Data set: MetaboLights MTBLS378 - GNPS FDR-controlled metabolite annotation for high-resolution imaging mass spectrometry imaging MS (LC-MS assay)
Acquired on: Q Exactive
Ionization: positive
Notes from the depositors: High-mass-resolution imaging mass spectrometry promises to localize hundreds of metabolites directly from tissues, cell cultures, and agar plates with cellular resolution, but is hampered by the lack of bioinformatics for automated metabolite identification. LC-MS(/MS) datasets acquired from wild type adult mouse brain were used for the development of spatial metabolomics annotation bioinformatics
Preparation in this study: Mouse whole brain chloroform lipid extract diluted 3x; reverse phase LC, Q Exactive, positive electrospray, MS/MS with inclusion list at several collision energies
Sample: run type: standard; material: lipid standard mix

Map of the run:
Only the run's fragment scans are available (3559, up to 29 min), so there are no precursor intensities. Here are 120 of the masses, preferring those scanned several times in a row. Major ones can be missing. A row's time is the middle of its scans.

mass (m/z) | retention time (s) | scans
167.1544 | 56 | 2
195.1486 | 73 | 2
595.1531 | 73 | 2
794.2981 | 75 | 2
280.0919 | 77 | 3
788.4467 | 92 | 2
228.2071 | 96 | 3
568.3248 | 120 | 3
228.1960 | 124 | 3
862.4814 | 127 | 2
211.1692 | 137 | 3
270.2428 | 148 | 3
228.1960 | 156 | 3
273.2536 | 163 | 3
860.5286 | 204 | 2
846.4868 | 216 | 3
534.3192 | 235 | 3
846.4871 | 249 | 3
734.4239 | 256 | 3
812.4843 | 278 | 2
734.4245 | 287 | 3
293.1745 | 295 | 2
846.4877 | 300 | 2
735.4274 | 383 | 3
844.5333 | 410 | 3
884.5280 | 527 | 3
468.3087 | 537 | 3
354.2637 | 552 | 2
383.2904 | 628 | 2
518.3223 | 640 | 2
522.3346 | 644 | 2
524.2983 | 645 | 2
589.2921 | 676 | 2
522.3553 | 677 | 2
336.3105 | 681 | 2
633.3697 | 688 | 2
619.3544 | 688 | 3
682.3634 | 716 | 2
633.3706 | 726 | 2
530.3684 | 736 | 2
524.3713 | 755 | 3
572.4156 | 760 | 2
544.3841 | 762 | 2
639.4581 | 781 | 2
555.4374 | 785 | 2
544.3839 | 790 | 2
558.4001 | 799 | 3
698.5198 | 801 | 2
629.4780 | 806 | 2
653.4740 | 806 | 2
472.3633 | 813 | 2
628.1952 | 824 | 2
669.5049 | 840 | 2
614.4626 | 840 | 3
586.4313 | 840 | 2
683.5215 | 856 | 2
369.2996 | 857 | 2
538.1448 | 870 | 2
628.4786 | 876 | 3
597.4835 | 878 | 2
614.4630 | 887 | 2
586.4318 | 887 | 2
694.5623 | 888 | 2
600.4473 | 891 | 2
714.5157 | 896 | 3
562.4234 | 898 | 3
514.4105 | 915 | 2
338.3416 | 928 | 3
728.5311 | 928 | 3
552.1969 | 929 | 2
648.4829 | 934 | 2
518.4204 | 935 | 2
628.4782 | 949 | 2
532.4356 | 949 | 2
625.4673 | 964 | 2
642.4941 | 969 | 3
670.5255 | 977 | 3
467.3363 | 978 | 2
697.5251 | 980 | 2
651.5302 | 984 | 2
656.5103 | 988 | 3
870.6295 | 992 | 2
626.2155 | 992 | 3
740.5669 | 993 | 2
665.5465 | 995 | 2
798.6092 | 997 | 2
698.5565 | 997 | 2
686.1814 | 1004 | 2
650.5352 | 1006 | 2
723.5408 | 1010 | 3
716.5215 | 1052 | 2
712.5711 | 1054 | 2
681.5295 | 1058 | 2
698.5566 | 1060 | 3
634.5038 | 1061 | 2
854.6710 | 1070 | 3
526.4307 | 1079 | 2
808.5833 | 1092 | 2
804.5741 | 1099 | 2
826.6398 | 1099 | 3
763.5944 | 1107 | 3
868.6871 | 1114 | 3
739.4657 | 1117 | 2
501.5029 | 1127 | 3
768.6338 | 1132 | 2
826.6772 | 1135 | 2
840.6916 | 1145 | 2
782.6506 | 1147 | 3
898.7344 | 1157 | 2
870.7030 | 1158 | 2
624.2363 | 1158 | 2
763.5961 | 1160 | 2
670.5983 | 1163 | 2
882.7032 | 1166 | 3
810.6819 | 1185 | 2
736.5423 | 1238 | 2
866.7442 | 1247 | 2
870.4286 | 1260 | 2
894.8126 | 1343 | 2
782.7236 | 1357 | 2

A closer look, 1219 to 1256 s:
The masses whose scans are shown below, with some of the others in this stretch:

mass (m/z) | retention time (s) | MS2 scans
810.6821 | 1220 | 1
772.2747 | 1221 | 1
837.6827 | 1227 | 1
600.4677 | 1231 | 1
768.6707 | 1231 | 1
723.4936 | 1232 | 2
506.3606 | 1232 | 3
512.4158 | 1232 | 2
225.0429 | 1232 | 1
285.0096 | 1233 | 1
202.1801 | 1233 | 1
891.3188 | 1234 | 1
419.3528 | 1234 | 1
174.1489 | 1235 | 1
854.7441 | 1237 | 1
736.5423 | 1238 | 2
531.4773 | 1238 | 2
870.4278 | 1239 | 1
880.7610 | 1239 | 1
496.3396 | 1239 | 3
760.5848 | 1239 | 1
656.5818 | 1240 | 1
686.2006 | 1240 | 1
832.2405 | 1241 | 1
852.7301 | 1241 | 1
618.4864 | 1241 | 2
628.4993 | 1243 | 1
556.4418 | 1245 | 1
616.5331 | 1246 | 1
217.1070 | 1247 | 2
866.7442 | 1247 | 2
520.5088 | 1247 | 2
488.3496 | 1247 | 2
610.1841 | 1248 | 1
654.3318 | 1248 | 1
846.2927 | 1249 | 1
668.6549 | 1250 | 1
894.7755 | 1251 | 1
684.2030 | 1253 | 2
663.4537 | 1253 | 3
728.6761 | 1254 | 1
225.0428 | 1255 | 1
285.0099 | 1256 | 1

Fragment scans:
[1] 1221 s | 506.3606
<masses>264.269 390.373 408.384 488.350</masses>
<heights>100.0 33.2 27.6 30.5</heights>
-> Probably CerP 26:1;O2, C26H52NO6P, as [M+H]+.
Fragment ions:
- m/z 264.269 C18H34N+
- m/z 408.384 C26H50NO2+ loss of H3PO4
- m/z 488.350 C26H51NO5P+ loss of H2O

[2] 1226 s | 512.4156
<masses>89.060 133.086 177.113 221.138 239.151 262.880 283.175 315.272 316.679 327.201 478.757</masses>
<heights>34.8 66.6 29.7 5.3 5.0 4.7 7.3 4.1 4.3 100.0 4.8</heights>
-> Ion C26H58NO8+, likely [M+NH4]+ of C26H54O8; structure open. Class: Organooxygen compounds.
Chance of each structure for C26H54O8 [M+NH4]+:
- Dodecylheptaglycol, CCCCCCCCCCCCOCCOCCOCCOCCOCCOCCOCCO (0.18)
- CCCCCCCCCCC(C)OCCOCCOCCOCCOCCOCCOCCO (in silico) (0.07)
- CCCCCCCC(CCCC)OCCOCCOCCOCCOCCOCCOCCO (0.06)
- something else (0.69)
Fragment ions:
- m/z 89.060 C4H9O2+
- m/z 133.086 C6H13O3+
- m/z 177.113 C8H17O4+
- m/z 221.138 C10H21O5+
- m/z 283.175 C12H27O7+
- m/z 327.201 C14H31O8+

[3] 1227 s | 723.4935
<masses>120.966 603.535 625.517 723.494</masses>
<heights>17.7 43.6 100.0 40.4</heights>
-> Ion C39H73NaO8P+, likely [M+Na]+ of C39H73O8P; structure open. Class: Glycerophospholipids.
Fragment ions:
- m/z 603.535 C37H72NaO4+
- m/z 625.517 C39H70NaO4+ loss of H3PO4
- m/z 723.494 C39H73NaO8P+ precursor

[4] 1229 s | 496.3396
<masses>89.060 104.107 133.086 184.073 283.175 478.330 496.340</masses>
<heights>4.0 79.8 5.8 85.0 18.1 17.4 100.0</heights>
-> Lipid: LPC 16:0 (C24H50NO7P, [M+H]+).
Fragment ions:
- m/z 104.107 C5H14NO+
- m/z 478.330 C24H49NO6P+ loss of H2O
- m/z 496.340 C24H51NO7P+ precursor

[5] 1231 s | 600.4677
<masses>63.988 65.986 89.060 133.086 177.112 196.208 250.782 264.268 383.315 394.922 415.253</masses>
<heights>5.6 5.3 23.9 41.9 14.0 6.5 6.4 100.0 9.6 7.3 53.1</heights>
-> Best ion formula, uncertain: C30H66NO10+. Class: Organooxygen compounds.
Fragment ions:
- m/z 89.060 C4H9O2+
- m/z 133.086 C6H13O3+
- m/z 177.112 C8H17O4+
- m/z 264.268 C18H34N+
- m/z 415.253 C18H39O10+

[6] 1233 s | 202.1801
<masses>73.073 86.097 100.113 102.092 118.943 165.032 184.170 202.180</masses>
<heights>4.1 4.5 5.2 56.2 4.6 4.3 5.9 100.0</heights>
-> Composition C11H24NO2+; not identified further.
Chance of each structure for C11H20O2 [M+NH4]+:
- Cyclohexyl isovalerate, CC(C)CC(=O)OC1CCCCC1 (0.27)
- something else (0.73)
Fragment ions:
- m/z 86.097 C5H12N+
- m/z 100.113 C6H14N+
- m/z 102.092 C5H12NO+
- m/z 184.170 C11H22NO+ loss of H2O
- m/z 202.180 C11H24NO2+ precursor

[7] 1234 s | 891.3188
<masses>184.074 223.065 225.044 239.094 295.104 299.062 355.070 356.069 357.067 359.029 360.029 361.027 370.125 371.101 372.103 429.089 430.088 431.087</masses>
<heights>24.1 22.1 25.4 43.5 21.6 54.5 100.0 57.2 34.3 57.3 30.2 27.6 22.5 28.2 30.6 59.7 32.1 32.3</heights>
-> Reads as siloxane background ion.

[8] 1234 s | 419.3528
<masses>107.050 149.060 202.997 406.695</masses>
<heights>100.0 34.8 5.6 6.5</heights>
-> Best ion formula, uncertain: C27H47O3+.
Chance of each structure for C27H46O3 [M+H]+:
- octadecyl 3-(4-hydroxyphenyl)propanoate, CCCCCCCCCCCCCCCCCCOC(=O)CCc1ccc(O)cc1 (0.25)
- 3-(4-hydroxyphenyl)propyl octadecanoate, CCCCCCCCCCCCCCCCCC(=O)OCCCc1ccc(O)cc1 (0.08)
- 21-(4-hydroxyphenyl)henicosanoic acid, O=C(O)CCCCCCCCCCCCCCCCCCCCc1ccc(O)cc1 (0.08)
- nonadecyl 2-(4-hydroxyphenyl)acetate, CCCCCCCCCCCCCCCCCCCOC(=O)Cc1ccc(O)cc1 (0.05)
- something else (0.54)
Fragment ions:
- m/z 107.050 C7H7O+
- m/z 149.060 C9H9O2+

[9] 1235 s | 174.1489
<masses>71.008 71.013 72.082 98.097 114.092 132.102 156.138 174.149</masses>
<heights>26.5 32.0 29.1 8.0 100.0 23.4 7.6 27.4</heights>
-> Ion C9H20NO2+, likely [M+H]+ of C9H19NO2; structure open.
Chance of each structure for C9H19NO2 [M+H]+:
- CC(=O)CC(C)NC(C)(C)CO (in silico) (0.14)
- something else (0.86)
Fragment ions:
- m/z 71.013 C3H3O2+
- m/z 72.082 C4H10N+
- m/z 98.097 C6H12N+ loss of C3H8O2
- m/z 114.092 C6H12NO+ loss of C3H8O
- m/z 132.102 C6H14NO2+ loss of C3H6
- m/z 156.138 C9H18NO+ loss of H2O
- m/z 174.149 C9H20NO2+ precursor

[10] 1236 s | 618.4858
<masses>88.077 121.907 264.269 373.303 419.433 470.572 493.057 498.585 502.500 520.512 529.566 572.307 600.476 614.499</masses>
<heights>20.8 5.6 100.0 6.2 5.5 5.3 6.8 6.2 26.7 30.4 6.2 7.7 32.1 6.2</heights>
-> Probably CerP 34:1;O2, C34H68NO6P, as [M+H]+. A better scan would help confirm this.
Fragment ions:
- m/z 88.077 C4H10NO+
- m/z 264.269 C18H34N+
- m/z 600.476 C34H67NO5P+ loss of H2O

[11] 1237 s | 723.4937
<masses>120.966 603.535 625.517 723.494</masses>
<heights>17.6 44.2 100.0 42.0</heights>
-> Ion C39H73NaO8P+, likely [M+Na]+ of C39H73O8P; structure open. Class: Glycerophospholipids.
Fragment ions:
- m/z 603.535 C37H72NaO4+
- m/z 625.517 C39H70NaO4+ loss of H3PO4
- m/z 723.494 C39H73NaO8P+ precursor

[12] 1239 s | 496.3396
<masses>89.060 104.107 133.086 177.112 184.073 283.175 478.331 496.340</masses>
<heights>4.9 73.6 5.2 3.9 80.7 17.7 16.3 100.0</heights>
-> [M+H]+ of LPC 16:0, C24H50NO7P (rule-based lipid annotation).
Fragment ions:
- m/z 104.107 C5H14NO+
- m/z 478.331 C24H49NO6P+ loss of H2O
- m/z 496.340 C24H51NO7P+ precursor

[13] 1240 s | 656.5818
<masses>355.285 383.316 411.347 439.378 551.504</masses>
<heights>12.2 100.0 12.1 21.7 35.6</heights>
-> triacylglycerol; TG 36:0; C39H74O6; [M+NH4]+. Only the total of carbons and double bonds is known.
Fragment ions:
- m/z 355.285 C21H39O4+
- m/z 383.316 C23H43O4+
- m/z 411.347 C25H47O4+
- m/z 439.378 C27H51O4+
- m/z 551.504 C35H67O4+

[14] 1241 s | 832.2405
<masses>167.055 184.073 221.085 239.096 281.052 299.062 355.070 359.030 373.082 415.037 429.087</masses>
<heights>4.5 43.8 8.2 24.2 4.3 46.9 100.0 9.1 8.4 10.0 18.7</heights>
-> Reads as siloxane background ion.

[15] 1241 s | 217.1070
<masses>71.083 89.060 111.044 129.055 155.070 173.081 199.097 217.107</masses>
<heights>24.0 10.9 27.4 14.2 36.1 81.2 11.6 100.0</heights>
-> [M+H]+ of C10H16O5; best candidate, uncertain: Lactone G (AA-DEG), O=C1CCCCC(=O)OCCOCCO1. A better scan would help confirm this.
Chance of each structure for C10H16O5 [M+H]+:
- Lactone G (AA-DEG), O=C1CCCCC(=O)OCCOCCO1 (0.58)
- something else (0.42)
Fragment ions:
- m/z 89.060 C4H9O2+
- m/z 111.044 C6H7O2+
- m/z 129.055 C6H9O3+ loss of C4H8O2
- m/z 155.070 C8H11O3+ loss of C2H6O2
- m/z 173.081 C8H13O4+ loss of C2H4O
- m/z 199.097 C10H15O4+ loss of H2O
- m/z 217.107 C10H17O5+ precursor

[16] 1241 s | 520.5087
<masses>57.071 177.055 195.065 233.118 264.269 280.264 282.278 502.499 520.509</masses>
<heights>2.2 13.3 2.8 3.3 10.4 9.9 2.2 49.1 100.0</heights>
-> Composition C34H66NO2+; not identified further.
Fragment ions:
- m/z 57.071 C4H9+
- m/z 264.269 C18H34N+
- m/z 280.264 C18H34NO+
- m/z 502.499 C34H64NO+ loss of H2O
- m/z 520.509 C34H66NO2+ precursor

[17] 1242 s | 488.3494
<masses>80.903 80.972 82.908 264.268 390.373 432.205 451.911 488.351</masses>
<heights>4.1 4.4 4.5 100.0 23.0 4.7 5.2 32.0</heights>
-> A weak lead: CerP 26:1;O2, C26H52NO6P, [M+H-H2O]+.
Fragment ions:
- m/z 264.268 C18H34N+
- m/z 390.373 C26H48NO+ loss of H3PO4
- m/z 488.351 C26H51NO5P+ precursor

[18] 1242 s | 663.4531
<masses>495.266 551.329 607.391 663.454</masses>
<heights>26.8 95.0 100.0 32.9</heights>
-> Likely Tris(2,4-di-tert-butylphenyl)phosphate, CC(C)(C)c1ccc(OP(=O)(Oc2ccc(C(C)(C)C)cc2C(C)(C)C)Oc2ccc(C(C)(C)C)cc2C(C)(C)C)c(C(C)(C)C)c1 (C42H63O4P, [M+H]+). Class: Organic phosphoric acids and derivatives.
Chance of each structure for C42H63O4P [M+H]+:
- Tris(2,4-di-tert-butylphenyl)phosphate, CC(C)(C)c1ccc(OP(=O)(Oc2ccc(C(C)(C)C)cc2C(C)(C)C)Oc2ccc(C(C)(C)C)cc2C(C)(C)C)c(C(C)(C)C)c1 (0.78)
- something else (0.22)
Fragment ions:
- m/z 495.266 C30H40O4P+
- m/z 551.329 C34H48O4P+
- m/z 607.391 C38H56O4P+ loss of C4H8
- m/z 663.454 C42H64O4P+ precursor

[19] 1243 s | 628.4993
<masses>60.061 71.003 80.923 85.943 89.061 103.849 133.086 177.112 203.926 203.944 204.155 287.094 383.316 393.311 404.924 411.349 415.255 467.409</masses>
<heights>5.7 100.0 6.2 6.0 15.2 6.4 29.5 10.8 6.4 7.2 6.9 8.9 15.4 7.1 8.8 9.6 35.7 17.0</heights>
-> Ion C32H70NO10+, likely [M+NH4]+ of C32H66O10; structure open.

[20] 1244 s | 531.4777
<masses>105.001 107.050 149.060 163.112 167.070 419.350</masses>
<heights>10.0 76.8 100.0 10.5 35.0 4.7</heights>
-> [M+H]+ of C35H62O3; probably Irganox 1076, CCCCCCCCCCCCCCCCCCOC(=O)CCc1cc(C(C)(C)C)c(O)c(C(C)(C)C)c1 or a near isomer. Class: Fatty Acyls.
Fragment ions:
- m/z 107.050 C7H7O+
- m/z 149.060 C9H9O2+
- m/z 163.112 C11H15O+
- m/z 167.070 C9H11O3+

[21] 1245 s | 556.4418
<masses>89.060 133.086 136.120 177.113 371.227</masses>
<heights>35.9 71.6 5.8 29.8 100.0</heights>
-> [M+NH4]+ of C28H58O9; probably Octaethylene glycol monododecyl ether, CCCCCCCCCCCCOCCOCCOCCOCCOCCOCCOCCOCCO or a near isomer. Class: Organooxygen compounds.
Fragment ions:
- m/z 89.060 C4H9O2+
- m/z 133.086 C6H13O3+
- m/z 177.113 C8H17O4+
- m/z 371.227 C16H35O9+

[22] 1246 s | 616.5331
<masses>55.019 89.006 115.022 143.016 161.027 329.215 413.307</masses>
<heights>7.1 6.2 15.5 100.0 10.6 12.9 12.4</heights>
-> Ion C36H74NO4S+, likely [M+NH4]+ of C36H70O4S; structure open.
Chance of each structure for C36H70O4S [M+NH4]+:
- dodecyl 3-(3-octadecoxy-3-oxopropyl)sulfanylpropanoate, CCCCCCCCCCCCCCCCCCOC(=O)CCSCCC(=O)OCCCCCCCCCCCC (0.42)
- CCCCCCCCCCCCCCCCOC(=O)CCSCCC(=O)OCCCCCCCCCCCCCC (in silico) (0.04)
- something else (0.54)
Fragment ions:
- m/z 55.019 C3H3O+
- m/z 89.006 C3H5OS+
- m/z 115.022 C5H7OS+
- m/z 143.016 C6H7O2S+
- m/z 161.027 C6H9O3S+
- m/z 329.215 C18H33O3S+

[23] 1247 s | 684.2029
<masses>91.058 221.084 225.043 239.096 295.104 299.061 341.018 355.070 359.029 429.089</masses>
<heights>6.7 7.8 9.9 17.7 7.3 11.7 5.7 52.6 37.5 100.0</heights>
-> Reads as siloxane background ion.

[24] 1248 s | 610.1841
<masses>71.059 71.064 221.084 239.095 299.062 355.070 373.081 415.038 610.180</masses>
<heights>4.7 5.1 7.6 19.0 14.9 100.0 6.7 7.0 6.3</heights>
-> Reads as siloxane background ion.

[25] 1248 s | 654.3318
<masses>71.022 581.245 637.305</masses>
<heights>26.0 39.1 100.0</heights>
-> [M+NH4]+ of C33H50O8P2; best candidate, uncertain: CC(C)(C)c1ccc(OP2(=O)OCC3(CO2)COP(=O)(Oc2ccc(C(C)(C)C)cc2C(C)(C)C)OC3)c(C(C)(C)C)c1. A better scan would help confirm this.
Chance of each structure for C33H50O8P2 [M+NH4]+:
- CC(C)(C)c1ccc(OP2(=O)OCC3(CO2)COP(=O)(Oc2ccc(C(C)(C)C)cc2C(C)(C)C)OC3)c(C(C)(C)C)c1 (0.58)
- something else (0.42)
Fragment ions:
- m/z 581.245 C29H43O8P2+ loss of C4H11N
- m/z 637.305 C33H51O8P2+ loss of NH3

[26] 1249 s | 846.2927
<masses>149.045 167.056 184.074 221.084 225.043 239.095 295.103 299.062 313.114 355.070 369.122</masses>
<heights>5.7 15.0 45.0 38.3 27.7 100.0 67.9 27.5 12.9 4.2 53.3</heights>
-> Reads as siloxane background ion. A better scan would help confirm this.

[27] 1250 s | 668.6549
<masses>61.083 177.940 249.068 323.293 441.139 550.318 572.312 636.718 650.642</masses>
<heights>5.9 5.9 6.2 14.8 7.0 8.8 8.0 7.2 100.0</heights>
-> Best ion formula, uncertain: C42H86NO4+.

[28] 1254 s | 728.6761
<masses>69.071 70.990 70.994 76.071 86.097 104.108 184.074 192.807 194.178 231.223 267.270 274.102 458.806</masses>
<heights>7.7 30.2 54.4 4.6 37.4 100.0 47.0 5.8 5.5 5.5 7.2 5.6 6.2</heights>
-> Fragments with one fitting formula: 104.108 C5H14NO+, 86.097 C5H12N+, 69.071 C5H9+. Formula: undetermined. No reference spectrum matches.

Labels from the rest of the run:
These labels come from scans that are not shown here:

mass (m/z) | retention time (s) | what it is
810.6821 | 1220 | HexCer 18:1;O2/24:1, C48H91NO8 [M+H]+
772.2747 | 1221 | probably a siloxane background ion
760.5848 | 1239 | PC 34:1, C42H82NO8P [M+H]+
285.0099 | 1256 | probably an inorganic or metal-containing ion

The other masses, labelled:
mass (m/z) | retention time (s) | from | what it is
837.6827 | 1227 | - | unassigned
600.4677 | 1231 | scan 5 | tentatively C30H66NO10+
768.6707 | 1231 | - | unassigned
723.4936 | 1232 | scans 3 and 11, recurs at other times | probably C39H73O8P [M+Na]+ (perhaps background, or a peak's tail)
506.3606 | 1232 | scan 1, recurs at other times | likely CerP 26:1;O2, C26H52NO6P [M+H]+, often an added standard (perhaps background, or a peak's tail)
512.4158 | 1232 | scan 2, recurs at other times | probably C26H54O8 [M+NH4]+ (perhaps background, or a peak's tail)
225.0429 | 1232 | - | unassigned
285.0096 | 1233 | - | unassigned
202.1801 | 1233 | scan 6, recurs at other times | C11H24NO2+ (perhaps background, or a peak's tail)
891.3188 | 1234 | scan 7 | probably a siloxane background ion
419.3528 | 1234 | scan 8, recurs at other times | tentatively C27H47O3+ (perhaps background, or a peak's tail)
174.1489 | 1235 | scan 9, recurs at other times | probably C9H19NO2 [M+H]+ (perhaps background, or a peak's tail)
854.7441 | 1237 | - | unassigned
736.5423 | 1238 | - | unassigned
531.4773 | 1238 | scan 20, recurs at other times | likely Irganox 1076 or an isomer, C35H62O3 [M+H]+, usually a lab contaminant (perhaps background, or a peak's tail)
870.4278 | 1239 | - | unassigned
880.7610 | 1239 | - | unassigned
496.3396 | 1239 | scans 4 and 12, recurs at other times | LPC 16:0, C24H50NO7P [M+H]+ (perhaps background, or a peak's tail)
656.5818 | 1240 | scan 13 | TG 36:0, C39H74O6 [M+NH4]+
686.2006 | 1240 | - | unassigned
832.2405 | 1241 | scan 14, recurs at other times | probably a siloxane background ion (perhaps background, or a peak's tail)
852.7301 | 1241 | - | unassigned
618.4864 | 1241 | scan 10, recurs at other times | likely CerP 34:1;O2, C34H68NO6P [M+H]+ (perhaps background, or a peak's tail)
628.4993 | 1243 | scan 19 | probably C32H66O10 [M+NH4]+
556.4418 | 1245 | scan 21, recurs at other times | likely Octaethylene glycol monododecyl ether or an isomer, C28H58O9 [M+NH4]+, usually a lab contaminant (perhaps background, or a peak's tail)
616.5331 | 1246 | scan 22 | probably C36H70O4S [M+NH4]+
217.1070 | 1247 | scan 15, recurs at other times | tentatively Lactone G (AA-DEG), C10H16O5 [M+H]+, usually a lab contaminant (perhaps background, or a peak's tail)
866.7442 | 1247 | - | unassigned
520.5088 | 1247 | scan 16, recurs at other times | C34H66NO2+ (perhaps background, or a peak's tail)
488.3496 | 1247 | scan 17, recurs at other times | tentatively CerP 26:1;O2, C26H52NO6P [M+H-H2O]+, often an added standard (perhaps background, or a peak's tail)
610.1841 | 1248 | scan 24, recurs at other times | probably a siloxane background ion (perhaps background, or a peak's tail)
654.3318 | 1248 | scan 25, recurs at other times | tentatively CC(C)(C)c1ccc(OP2(=O)OCC3(CO2)COP(=O)(Oc2ccc(C(C)(C)C)cc2C(C)(C)C)OC3)c(C(C)(C)C)c1, C33H50O8P2 [M+NH4]+, usually a lab contaminant (perhaps background, or a peak's tail)
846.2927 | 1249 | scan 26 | probably a siloxane background ion
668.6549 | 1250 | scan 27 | tentatively C42H86NO4+
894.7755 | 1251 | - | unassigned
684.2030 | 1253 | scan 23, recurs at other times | probably a siloxane background ion (perhaps background, or a peak's tail)
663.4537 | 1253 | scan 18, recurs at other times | likely Tris(2,4-di-tert-butylphenyl)phosphate, C42H63O4P [M+H]+, usually a lab contaminant (perhaps background, or a peak's tail)
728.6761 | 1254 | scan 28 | unassigned
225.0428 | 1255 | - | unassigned